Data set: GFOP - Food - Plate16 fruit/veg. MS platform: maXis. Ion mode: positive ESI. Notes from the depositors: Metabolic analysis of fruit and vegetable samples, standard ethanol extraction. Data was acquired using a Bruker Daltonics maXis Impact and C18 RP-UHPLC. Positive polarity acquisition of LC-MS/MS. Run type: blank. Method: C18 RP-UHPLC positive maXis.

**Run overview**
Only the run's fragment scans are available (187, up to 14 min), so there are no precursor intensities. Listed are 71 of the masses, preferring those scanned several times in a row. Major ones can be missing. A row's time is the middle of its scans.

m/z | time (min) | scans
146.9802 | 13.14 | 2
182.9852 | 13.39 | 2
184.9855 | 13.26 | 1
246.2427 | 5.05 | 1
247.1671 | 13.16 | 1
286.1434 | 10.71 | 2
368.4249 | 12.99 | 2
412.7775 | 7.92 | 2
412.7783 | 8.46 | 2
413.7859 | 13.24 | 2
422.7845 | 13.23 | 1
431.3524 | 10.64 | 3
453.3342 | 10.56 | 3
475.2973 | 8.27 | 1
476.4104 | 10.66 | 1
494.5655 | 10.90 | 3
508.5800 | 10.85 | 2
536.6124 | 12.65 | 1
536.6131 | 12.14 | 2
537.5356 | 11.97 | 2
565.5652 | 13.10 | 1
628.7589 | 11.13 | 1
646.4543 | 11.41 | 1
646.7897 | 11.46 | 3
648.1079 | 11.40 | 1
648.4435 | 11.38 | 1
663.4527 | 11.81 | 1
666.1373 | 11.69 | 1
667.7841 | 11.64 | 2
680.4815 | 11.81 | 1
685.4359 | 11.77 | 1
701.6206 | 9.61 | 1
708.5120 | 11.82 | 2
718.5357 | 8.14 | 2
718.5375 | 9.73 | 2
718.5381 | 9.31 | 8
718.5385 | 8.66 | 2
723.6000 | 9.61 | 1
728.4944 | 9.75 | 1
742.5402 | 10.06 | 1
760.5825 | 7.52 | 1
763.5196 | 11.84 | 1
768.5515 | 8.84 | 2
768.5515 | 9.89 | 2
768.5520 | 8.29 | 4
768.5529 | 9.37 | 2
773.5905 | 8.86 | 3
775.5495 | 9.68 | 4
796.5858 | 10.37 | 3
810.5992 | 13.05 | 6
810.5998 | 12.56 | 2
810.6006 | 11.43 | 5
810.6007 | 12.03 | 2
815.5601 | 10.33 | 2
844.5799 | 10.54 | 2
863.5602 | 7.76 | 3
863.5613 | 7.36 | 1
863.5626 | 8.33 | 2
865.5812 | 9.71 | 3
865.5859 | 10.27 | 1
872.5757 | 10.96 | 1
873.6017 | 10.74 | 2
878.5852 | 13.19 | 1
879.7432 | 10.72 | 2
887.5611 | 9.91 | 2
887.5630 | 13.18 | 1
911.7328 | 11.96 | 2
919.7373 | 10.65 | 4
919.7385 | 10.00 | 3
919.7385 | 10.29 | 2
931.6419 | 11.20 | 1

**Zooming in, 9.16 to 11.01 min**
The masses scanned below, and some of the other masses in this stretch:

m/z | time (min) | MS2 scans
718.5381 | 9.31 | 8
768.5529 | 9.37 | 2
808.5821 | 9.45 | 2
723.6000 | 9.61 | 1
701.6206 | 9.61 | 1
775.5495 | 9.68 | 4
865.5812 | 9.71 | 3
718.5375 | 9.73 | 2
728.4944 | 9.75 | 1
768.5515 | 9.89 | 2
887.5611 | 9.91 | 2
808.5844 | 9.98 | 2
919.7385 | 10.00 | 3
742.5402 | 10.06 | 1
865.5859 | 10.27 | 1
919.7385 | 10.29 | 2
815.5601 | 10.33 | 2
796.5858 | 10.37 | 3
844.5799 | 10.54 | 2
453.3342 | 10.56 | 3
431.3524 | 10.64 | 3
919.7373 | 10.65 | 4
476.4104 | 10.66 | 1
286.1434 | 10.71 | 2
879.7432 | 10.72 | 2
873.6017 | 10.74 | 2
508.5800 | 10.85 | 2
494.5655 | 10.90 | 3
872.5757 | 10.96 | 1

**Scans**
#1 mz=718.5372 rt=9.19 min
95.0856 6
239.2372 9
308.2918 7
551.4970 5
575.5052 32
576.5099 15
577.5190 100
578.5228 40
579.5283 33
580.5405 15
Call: phosphatidylethanolamine; PE 34:1; C39H76NO8P; [M+H]+.
Peak assignments:
- 95.0856 C7H11+
- 239.2372 C16H31O+
- 575.5052 C37H67O4+
- 577.5190 C37H69O4+

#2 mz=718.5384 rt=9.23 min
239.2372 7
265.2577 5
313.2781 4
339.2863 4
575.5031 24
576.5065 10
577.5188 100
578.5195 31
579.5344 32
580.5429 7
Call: [M+H]+ of PE 34:1, C39H76NO8P (rule-based lipid annotation).
Peak assignments:
- 239.2372 C16H31O+
- 575.5031 C37H67O4+
- 577.5188 C37H69O4+
- 579.5344 C37H71O4+

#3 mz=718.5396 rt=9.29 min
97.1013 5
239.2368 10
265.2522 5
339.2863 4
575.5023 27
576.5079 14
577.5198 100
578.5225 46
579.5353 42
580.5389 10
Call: Fragments are those of a phosphatidylethanolamine. Mass fits PE 34:1, C39H76NO8P, as [M+H]+.
Peak assignments:
- 97.1013 C7H13+
- 239.2368 C16H31O+
- 265.2522 C18H33O+
- 575.5023 C37H67O4+
- 577.5198 C37H69O4+
- 579.5353 C37H71O4+

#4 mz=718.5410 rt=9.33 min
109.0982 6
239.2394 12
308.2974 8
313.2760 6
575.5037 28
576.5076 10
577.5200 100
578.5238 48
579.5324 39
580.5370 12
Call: phosphatidylethanolamine; PE 34:1; C39H76NO8P; [M+H]+.
Peak assignments:
- 575.5037 C37H67O4+
- 577.5200 C37H69O4+
- 579.5324 C37H71O4+

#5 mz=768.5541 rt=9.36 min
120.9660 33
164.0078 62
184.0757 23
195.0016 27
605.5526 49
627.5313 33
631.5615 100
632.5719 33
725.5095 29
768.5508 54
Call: Ion formula C41H80NNaO8P+; adduct and structure open. Confidence 0.93.
Peak assignments:
- 164.0078 C2H8NNaO4P+
- 605.5526 C39H73O4+
- 627.5313 C39H72NaO4+
- 631.5615 C39H76NaO4+
- 632.5719 C37H79NO4P+
- 725.5095 C39H75NaO8P+ (loss of C2H5N)
- 768.5508 C41H80NNaO8P+ precursor

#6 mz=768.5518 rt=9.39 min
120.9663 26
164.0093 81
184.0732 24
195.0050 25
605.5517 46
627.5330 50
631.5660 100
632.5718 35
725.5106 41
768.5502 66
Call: Ion formula C41H80NNaO8P+; adduct and structure open. Confidence 0.93.
Peak assignments:
- 605.5517 C39H73O4+
- 627.5330 C39H72NaO4+
- 725.5106 C39H75NaO8P+ (loss of C2H5N)
- 768.5502 C41H80NNaO8P+ precursor

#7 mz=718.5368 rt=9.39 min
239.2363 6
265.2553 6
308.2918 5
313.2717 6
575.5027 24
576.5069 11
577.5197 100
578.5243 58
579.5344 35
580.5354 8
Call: phosphatidylethanolamine; PE 34:1; C39H76NO8P; [M+H]+.
Peak assignments:
- 239.2363 C16H31O+
- 575.5027 C37H67O4+
- 577.5197 C37H69O4+
- 578.5243 C33H73NO4P+
- 579.5344 C37H71O4+

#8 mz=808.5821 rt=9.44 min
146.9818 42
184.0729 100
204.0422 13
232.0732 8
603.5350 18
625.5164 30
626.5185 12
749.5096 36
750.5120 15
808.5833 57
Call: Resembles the [M+Na]+ spectrum of PC 36:1 (m/z 810.5983); the precursor differs by -H2. (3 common, 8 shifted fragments) That gives C44H84NO8P ([M+Na]+). The scaffold is a hypothesis.
Peak assignments:
- 146.9818 C2H5NaO4P+
- 749.5096 C41H75NaO8P+ (loss of C3H9N)
- 808.5833 C44H84NNaO8P+ precursor

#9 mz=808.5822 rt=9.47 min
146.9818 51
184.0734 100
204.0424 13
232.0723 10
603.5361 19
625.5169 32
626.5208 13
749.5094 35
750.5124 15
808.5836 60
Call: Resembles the [M+Na]+ spectrum of PC 36:1 (m/z 810.5983); the precursor differs by -H2. (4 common, 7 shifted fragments) That gives C44H84NO8P ([M+Na]+). The scaffold is a hypothesis.
Peak assignments:
- 146.9818 C2H5NaO4P+
- 603.5361 C39H71O4+
- 749.5094 C41H75NaO8P+ (loss of C3H9N)

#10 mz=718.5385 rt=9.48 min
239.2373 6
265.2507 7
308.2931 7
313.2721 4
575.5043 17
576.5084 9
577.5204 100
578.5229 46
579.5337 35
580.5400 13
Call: Lipid: PE 34:1 (C39H76NO8P, [M+H]+). Sum composition; the individual chains are not resolved.
Peak assignments:
- 239.2373 C16H31O+
- 308.2931 C20H38NO+
- 313.2721 C19H37O3+
- 575.5043 C37H67O4+
- 576.5084 C33H71NO4P+
- 577.5204 C37H69O4+
- 579.5337 C37H71O4+

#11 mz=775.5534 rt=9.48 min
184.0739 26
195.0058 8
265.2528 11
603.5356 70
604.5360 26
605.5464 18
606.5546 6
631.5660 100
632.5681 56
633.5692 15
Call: Best ion formula, uncertain: C42H80O10P+.
Peak assignments:
- 195.0058 C5H8O6P+
- 265.2528 C18H33O+
- 603.5356 C39H71O4+
- 631.5660 C41H75O4+

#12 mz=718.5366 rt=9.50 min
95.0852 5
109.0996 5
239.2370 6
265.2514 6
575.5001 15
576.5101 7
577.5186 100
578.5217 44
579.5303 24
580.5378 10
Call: phosphatidylethanolamine; PE 34:1; C39H76NO8P; [M+H]+. Only the total of carbons and double bonds is known.
Peak assignments:
- 95.0852 C7H11+
- 239.2370 C16H31O+
- 265.2514 C18H33O+
- 575.5001 C37H67O4+
- 576.5101 C33H71NO4P+
- 577.5186 C37H69O4+

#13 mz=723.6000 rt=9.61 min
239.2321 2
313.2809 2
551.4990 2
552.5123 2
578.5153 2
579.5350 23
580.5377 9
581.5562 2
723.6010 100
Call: C44H80N2NaO4+; most likely C44H80N2O4 as [M+Na]+. No structure assigned. This ion alone may not settle the call. Confidence 0.72.
Peak assignments:
- 551.4990 C33H68NaO4+
- 578.5153 C36H68NO4+
- 723.6010 C44H80N2NaO4+ precursor

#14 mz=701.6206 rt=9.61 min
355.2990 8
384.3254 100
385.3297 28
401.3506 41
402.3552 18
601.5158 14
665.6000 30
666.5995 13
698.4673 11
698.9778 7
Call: Comes out with scan 13, and together they fit one molecule, C44H80N2O4, as [M+Na]+ there and [M+H]+ here. The ion is then C44H81N2O4+.
Candidates for C44H80N2O4 [M+H]+, with the chance of each:
- CCCCCCC(O)CCCCCCCCCCC(=O)NCc1cccc(CNC(=O)CCCCCCCCCCC(O)CCCCCC)c1, p=0.28
- CCCCCCC(O)CCCCCCCCCCC(=O)NCc1ccc(CNC(=O)CCCCCCCCCCC(O)CCCCCC)cc1, p=0.17
- CCCCCCCC(O)CCCCCCCCCC(=O)NCc1cccc(CNC(=O)CCCCCCCCCC(O)CCCCCCC)c1, p=0.03
- none of these, p=0.52
Peak assignments:
- 355.2990 C25H39O+
- 384.3254 C26H42NO+
- 401.3506 C26H45N2O+
- 601.5158 C39H69O4+
- 665.6000 C44H77N2O2+ (loss of 2 H2O)

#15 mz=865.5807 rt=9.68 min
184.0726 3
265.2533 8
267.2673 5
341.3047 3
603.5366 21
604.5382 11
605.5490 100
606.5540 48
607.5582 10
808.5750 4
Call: C45H86O13P+; most likely C45H85O13P as [M+H]+. No structure assigned. Confidence 0.97. Class: Glycerophospholipids.
Peak assignments:
- 265.2533 C18H33O+
- 267.2673 C18H35O+
- 603.5366 C39H71O4+
- 605.5490 C39H73O4+

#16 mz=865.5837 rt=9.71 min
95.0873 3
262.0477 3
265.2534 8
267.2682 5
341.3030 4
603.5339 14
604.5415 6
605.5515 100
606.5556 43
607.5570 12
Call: C45H86O13P+; most likely C45H85O13P as [M+H]+. No structure assigned. Confidence 0.98.
Peak assignments:
- 265.2534 C18H33O+
- 267.2682 C18H35O+
- 603.5339 C39H71O4+
- 605.5515 C39H73O4+

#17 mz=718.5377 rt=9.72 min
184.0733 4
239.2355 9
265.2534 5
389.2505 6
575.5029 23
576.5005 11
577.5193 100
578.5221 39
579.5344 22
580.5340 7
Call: [M+H]+ of PE 34:1, C39H76NO8P (rule-based lipid annotation).
Peak assignments:
- 239.2355 C16H31O+
- 265.2534 C18H33O+
- 575.5029 C37H67O4+
- 576.5005 C36H66NO4+
- 577.5193 C37H69O4+
- 579.5344 C37H71O4+

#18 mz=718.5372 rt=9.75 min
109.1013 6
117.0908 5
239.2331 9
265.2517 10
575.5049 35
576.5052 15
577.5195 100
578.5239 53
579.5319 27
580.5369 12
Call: PE 34:1, C39H76NO8P, [M+H]+; phosphatidylethanolamine by its class-specific fragments.
Peak assignments:
- 109.1013 C8H13+
- 117.0908 C6H13O2+
- 265.2517 C18H33O+
- 575.5049 C37H67O4+
- 577.5195 C37H69O4+
- 578.5239 C33H73NO4P+
- 579.5319 C37H71O4+

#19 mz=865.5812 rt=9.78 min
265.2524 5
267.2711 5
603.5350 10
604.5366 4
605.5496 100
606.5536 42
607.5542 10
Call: C45H86O13P+; most likely C45H85O13P as [M+H]+. No structure assigned. Confidence 0.99.
Peak assignments:
- 265.2524 C18H33O+
- 603.5350 C39H71O4+
- 605.5496 C39H73O4+

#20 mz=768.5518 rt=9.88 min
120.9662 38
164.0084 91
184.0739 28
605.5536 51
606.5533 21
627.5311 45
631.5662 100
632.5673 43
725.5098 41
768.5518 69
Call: Ion formula C41H80NNaO8P+; adduct and structure open. Confidence 0.93. Class: Glycerophospholipids.
Peak assignments:
- 164.0084 C2H8NNaO4P+
- 627.5311 C39H72NaO4+
- 725.5098 C39H75NaO8P+ (loss of C2H5N)
- 768.5518 C41H80NNaO8P+ precursor

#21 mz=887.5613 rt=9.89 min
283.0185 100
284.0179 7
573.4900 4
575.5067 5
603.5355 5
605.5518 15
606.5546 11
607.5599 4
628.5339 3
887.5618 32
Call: C45H85NaO13P+; most likely C45H85O13P as [M+Na]+. No structure assigned. Confidence 0.94. Class: Glycerophospholipids.
Peak assignments:
- 283.0185 C6H13NaO9P+
- 573.4900 C37H65O4+
- 603.5355 C39H71O4+
- 605.5518 C39H73O4+
- 887.5618 C45H85NaO13P+ precursor

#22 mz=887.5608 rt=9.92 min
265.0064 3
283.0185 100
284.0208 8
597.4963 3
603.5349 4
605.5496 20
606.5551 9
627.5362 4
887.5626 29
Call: C45H85NaO13P+; most likely C45H85O13P as [M+Na]+. No structure assigned. Confidence 0.96.
Peak assignments:
- 283.0185 C6H13NaO9P+
- 887.5626 C45H85NaO13P+ precursor

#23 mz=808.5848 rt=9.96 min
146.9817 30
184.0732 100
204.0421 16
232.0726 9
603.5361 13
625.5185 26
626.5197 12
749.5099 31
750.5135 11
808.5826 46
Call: Best ion formula, uncertain: C44H84NNaO8P+. This ion alone may not settle the call. Confidence 0.59.
Peak assignments:
- 146.9817 C2H5NaO4P+
- 603.5361 C39H71O4+
- 749.5099 C41H75NaO8P+ (loss of C3H9N)
- 808.5826 C44H84NNaO8P+ precursor

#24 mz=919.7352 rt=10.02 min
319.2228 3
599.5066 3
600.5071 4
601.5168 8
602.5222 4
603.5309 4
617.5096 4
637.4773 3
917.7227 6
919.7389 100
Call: No confident match or formula.

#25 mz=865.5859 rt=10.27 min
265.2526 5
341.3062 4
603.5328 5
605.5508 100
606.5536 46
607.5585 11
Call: C45H86O13P+; most likely C45H85O13P as [M+H]+. No structure assigned. Confidence 0.99.
Peak assignments:
- 265.2526 C18H33O+
- 603.5328 C39H71O4+
- 605.5508 C39H73O4+

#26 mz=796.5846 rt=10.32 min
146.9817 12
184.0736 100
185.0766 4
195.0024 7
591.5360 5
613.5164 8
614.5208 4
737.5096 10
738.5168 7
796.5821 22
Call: Best ion formula, uncertain: C45H83NO8P+.
Peak assignments:
- 591.5360 C38H71O4+
- 613.5164 C40H69O4+
- 737.5096 C42H74O8P+ (loss of C3H9N)
- 796.5821 C45H83NO8P+ precursor

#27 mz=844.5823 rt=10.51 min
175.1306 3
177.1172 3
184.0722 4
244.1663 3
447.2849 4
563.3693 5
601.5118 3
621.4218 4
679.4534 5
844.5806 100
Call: Level 4: C49H83NO8P+.
Peak assignments:
- 447.2849 C23H44O6P+
- 563.3693 C29H56O8P+
- 844.5806 C49H83NO8P+ precursor

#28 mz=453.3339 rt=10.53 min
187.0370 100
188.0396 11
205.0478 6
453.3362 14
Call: Best ion formula, uncertain: C28H46NaO3+. Confidence 0.58.
Candidates for C28H46O3 [M+Na]+, with the chance of each:
- Cc1c(O)cc2c(c1C=O)OC(C)(CCCC(C)CCCC(C)CCCC(C)C)CC2, p=0.11
- Cc1cc(O)c(C=O)c2c1OC(C)(CCCC(C)CCCC(C)CCCC(C)C)CC2, p=0.10
- CC(=O)c1c(O)ccc2c1OC(C)(CCCC(C)CCCC(C)CCCC(C)C)CC2, p=0.06
- CC(=O)c1cc2c(cc1O)OC(C)(CCCC(C)CCCC(C)CCCC(C)C)CC2, p=0.04
- none of these, p=0.69
Peak assignments:
- 187.0370 C9H8NaO3+
- 453.3362 C28H46NaO3+ precursor

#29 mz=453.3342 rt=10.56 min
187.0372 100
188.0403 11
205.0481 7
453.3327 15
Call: Best ion formula, uncertain: C28H46NaO3+. Confidence 0.58.
Candidates for C28H46O3 [M+Na]+, with the chance of each:
- Cc1c(O)cc2c(c1C=O)OC(C)(CCCC(C)CCCC(C)CCCC(C)C)CC2, p=0.11
- Cc1cc(O)c(C=O)c2c1OC(C)(CCCC(C)CCCC(C)CCCC(C)C)CC2, p=0.10
- CC(=O)c1c(O)ccc2c1OC(C)(CCCC(C)CCCC(C)CCCC(C)C)CC2, p=0.06
- CC(=O)c1cc2c(cc1O)OC(C)(CCCC(C)CCCC(C)CCCC(C)C)CC2, p=0.04
- none of these, p=0.69
Peak assignments:
- 187.0372 C9H8NaO3+
- 453.3327 C28H46NaO3+ precursor

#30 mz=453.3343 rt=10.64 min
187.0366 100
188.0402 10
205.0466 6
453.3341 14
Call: Best ion formula, uncertain: C28H46NaO3+. Confidence 0.58.
Candidates for C28H46O3 [M+Na]+, with the chance of each:
- Cc1c(O)cc2c(c1C=O)OC(C)(CCCC(C)CCCC(C)CCCC(C)C)CC2, p=0.11
- Cc1cc(O)c(C=O)c2c1OC(C)(CCCC(C)CCCC(C)CCCC(C)C)CC2, p=0.10
- CC(=O)c1c(O)ccc2c1OC(C)(CCCC(C)CCCC(C)CCCC(C)C)CC2, p=0.06
- CC(=O)c1cc2c(cc1O)OC(C)(CCCC(C)CCCC(C)CCCC(C)C)CC2, p=0.04
- none of these, p=0.69
Peak assignments:
- 187.0366 C9H8NaO3+
- 453.3341 C28H46NaO3+ precursor

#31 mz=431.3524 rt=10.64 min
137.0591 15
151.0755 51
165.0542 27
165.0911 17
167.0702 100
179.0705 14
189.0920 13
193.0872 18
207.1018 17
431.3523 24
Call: Best ion formula, uncertain: C28H47O3+. Confidence 0.72.
Peak assignments:
- 137.0591 C8H9O2+
- 151.0755 C9H11O2+
- 165.0542 C9H9O3+
- 165.0911 C10H13O2+
- 167.0702 C9H11O3+
- 179.0705 C10H11O3+
- 207.1018 C12H15O3+
- 431.3523 C28H47O3+ precursor

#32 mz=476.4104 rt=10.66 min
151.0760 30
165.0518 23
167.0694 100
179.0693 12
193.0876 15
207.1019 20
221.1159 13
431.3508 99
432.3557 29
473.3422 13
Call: Tentative formulas, best first: C30H54NO3+ 0.84. The first would be C30H53NO3 as [M+H]+. Under C30H54NO3+: assigned product ions: 431.3508 C28H47O3+, 221.1159 C13H17O3+, 207.1019 C12H15O3+, 179.0693 C10H11O3+, 167.0694 C9H11O3+, 151.0760 C9H11O2+. Losses from the precursor: C2H7N to 431.3508.

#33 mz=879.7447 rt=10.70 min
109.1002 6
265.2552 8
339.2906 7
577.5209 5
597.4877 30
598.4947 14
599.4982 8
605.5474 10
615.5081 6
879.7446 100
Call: C57H99O6+; most likely C57H98O6 as [M+H]+. No structure assigned. Confidence 1.00.
Peak assignments:
- 109.1002 C8H13+
- 339.2906 C21H39O3+
- 577.5209 C37H69O4+
- 597.4877 C39H65O4+
- 598.4947 C39H66O4+•
- 605.5474 C39H73O4+
- 879.7446 C57H99O6+ precursor

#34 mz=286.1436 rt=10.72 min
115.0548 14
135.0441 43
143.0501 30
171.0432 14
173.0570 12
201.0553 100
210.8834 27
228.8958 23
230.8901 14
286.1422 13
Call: Ion formula C17H20NO3+; adduct and structure open. Confidence 1.00.
Peak assignments:
- 115.0548 C9H7+
- 135.0441 C8H7O2+
- 171.0432 C11H7O2+
- 201.0553 C12H9O3+ (loss of C5H11N)
- 286.1422 C17H20NO3+ precursor

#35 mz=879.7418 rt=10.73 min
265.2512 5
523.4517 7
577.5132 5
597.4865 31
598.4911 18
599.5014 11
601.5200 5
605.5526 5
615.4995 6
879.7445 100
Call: C57H99O6+; most likely C57H98O6 as [M+H]+. No structure assigned. Confidence 0.76.
Peak assignments:
- 265.2512 C18H33O+
- 523.4517 C36H59O2+
- 597.4865 C39H65O4+
- 599.5014 C39H67O4+
- 601.5200 C39H69O4+
- 605.5526 C39H73O4+
- 615.4995 C39H67O5+
- 879.7445 C57H99O6+ precursor

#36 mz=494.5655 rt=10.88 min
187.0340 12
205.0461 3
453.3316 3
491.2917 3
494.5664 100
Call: Best ion formula, uncertain: C34H72N+. This scan alone may not settle the call.

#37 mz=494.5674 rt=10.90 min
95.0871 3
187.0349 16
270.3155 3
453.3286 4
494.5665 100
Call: Best ion formula, uncertain: C34H72N+. This scan alone may not settle the call.

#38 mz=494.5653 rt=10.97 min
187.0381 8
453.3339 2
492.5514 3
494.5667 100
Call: Best ion formula, uncertain: C34H72N+.

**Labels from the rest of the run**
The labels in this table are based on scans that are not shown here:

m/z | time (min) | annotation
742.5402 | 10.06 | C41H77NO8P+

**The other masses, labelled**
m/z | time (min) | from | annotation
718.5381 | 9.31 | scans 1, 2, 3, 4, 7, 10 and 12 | PE 34:1, C39H76NO8P [M+H]+
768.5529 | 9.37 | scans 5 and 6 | C41H80NNaO8P+
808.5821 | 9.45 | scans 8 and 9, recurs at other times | probably C44H84NO8P [M+Na]+ (perhaps background, or a peak's tail)
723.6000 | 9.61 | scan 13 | probably C44H80N2O4 [M+Na]+
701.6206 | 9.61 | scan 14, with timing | probably [M+H]+ of the molecule that gives 723.6000 (C44H80N2O4)
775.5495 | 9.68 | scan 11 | tentatively C42H80O10P+
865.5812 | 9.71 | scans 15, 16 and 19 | probably C45H85O13P [M+H]+
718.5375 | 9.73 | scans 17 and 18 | PE 34:1, C39H76NO8P [M+H]+
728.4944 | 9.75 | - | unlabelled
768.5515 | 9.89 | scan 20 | C41H80NNaO8P+
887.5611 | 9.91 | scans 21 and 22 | probably C45H85O13P [M+Na]+
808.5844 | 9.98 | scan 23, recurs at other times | tentatively C44H84NNaO8P+ (perhaps background, or a peak's tail)
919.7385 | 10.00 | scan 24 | unlabelled
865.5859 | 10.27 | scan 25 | probably C45H85O13P [M+H]+
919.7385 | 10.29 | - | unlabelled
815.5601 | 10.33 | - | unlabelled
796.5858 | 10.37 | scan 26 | tentatively C45H83NO8P+
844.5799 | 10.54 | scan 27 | C49H83NO8P+
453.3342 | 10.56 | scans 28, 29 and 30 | tentatively C28H46NaO3+
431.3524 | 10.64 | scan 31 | tentatively C28H47O3+
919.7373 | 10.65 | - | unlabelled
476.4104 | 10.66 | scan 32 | unlabelled
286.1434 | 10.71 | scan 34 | C17H20NO3+
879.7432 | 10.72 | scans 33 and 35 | probably C57H98O6 [M+H]+
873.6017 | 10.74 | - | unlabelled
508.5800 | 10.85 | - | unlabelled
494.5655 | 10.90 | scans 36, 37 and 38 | tentatively C34H72N+
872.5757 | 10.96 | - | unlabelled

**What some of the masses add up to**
- At 9.61 min, 2 masses probably come from one molecule, C44H80N2O4: 723.6000 [M+Na]+ and 701.6206 [M+H]+.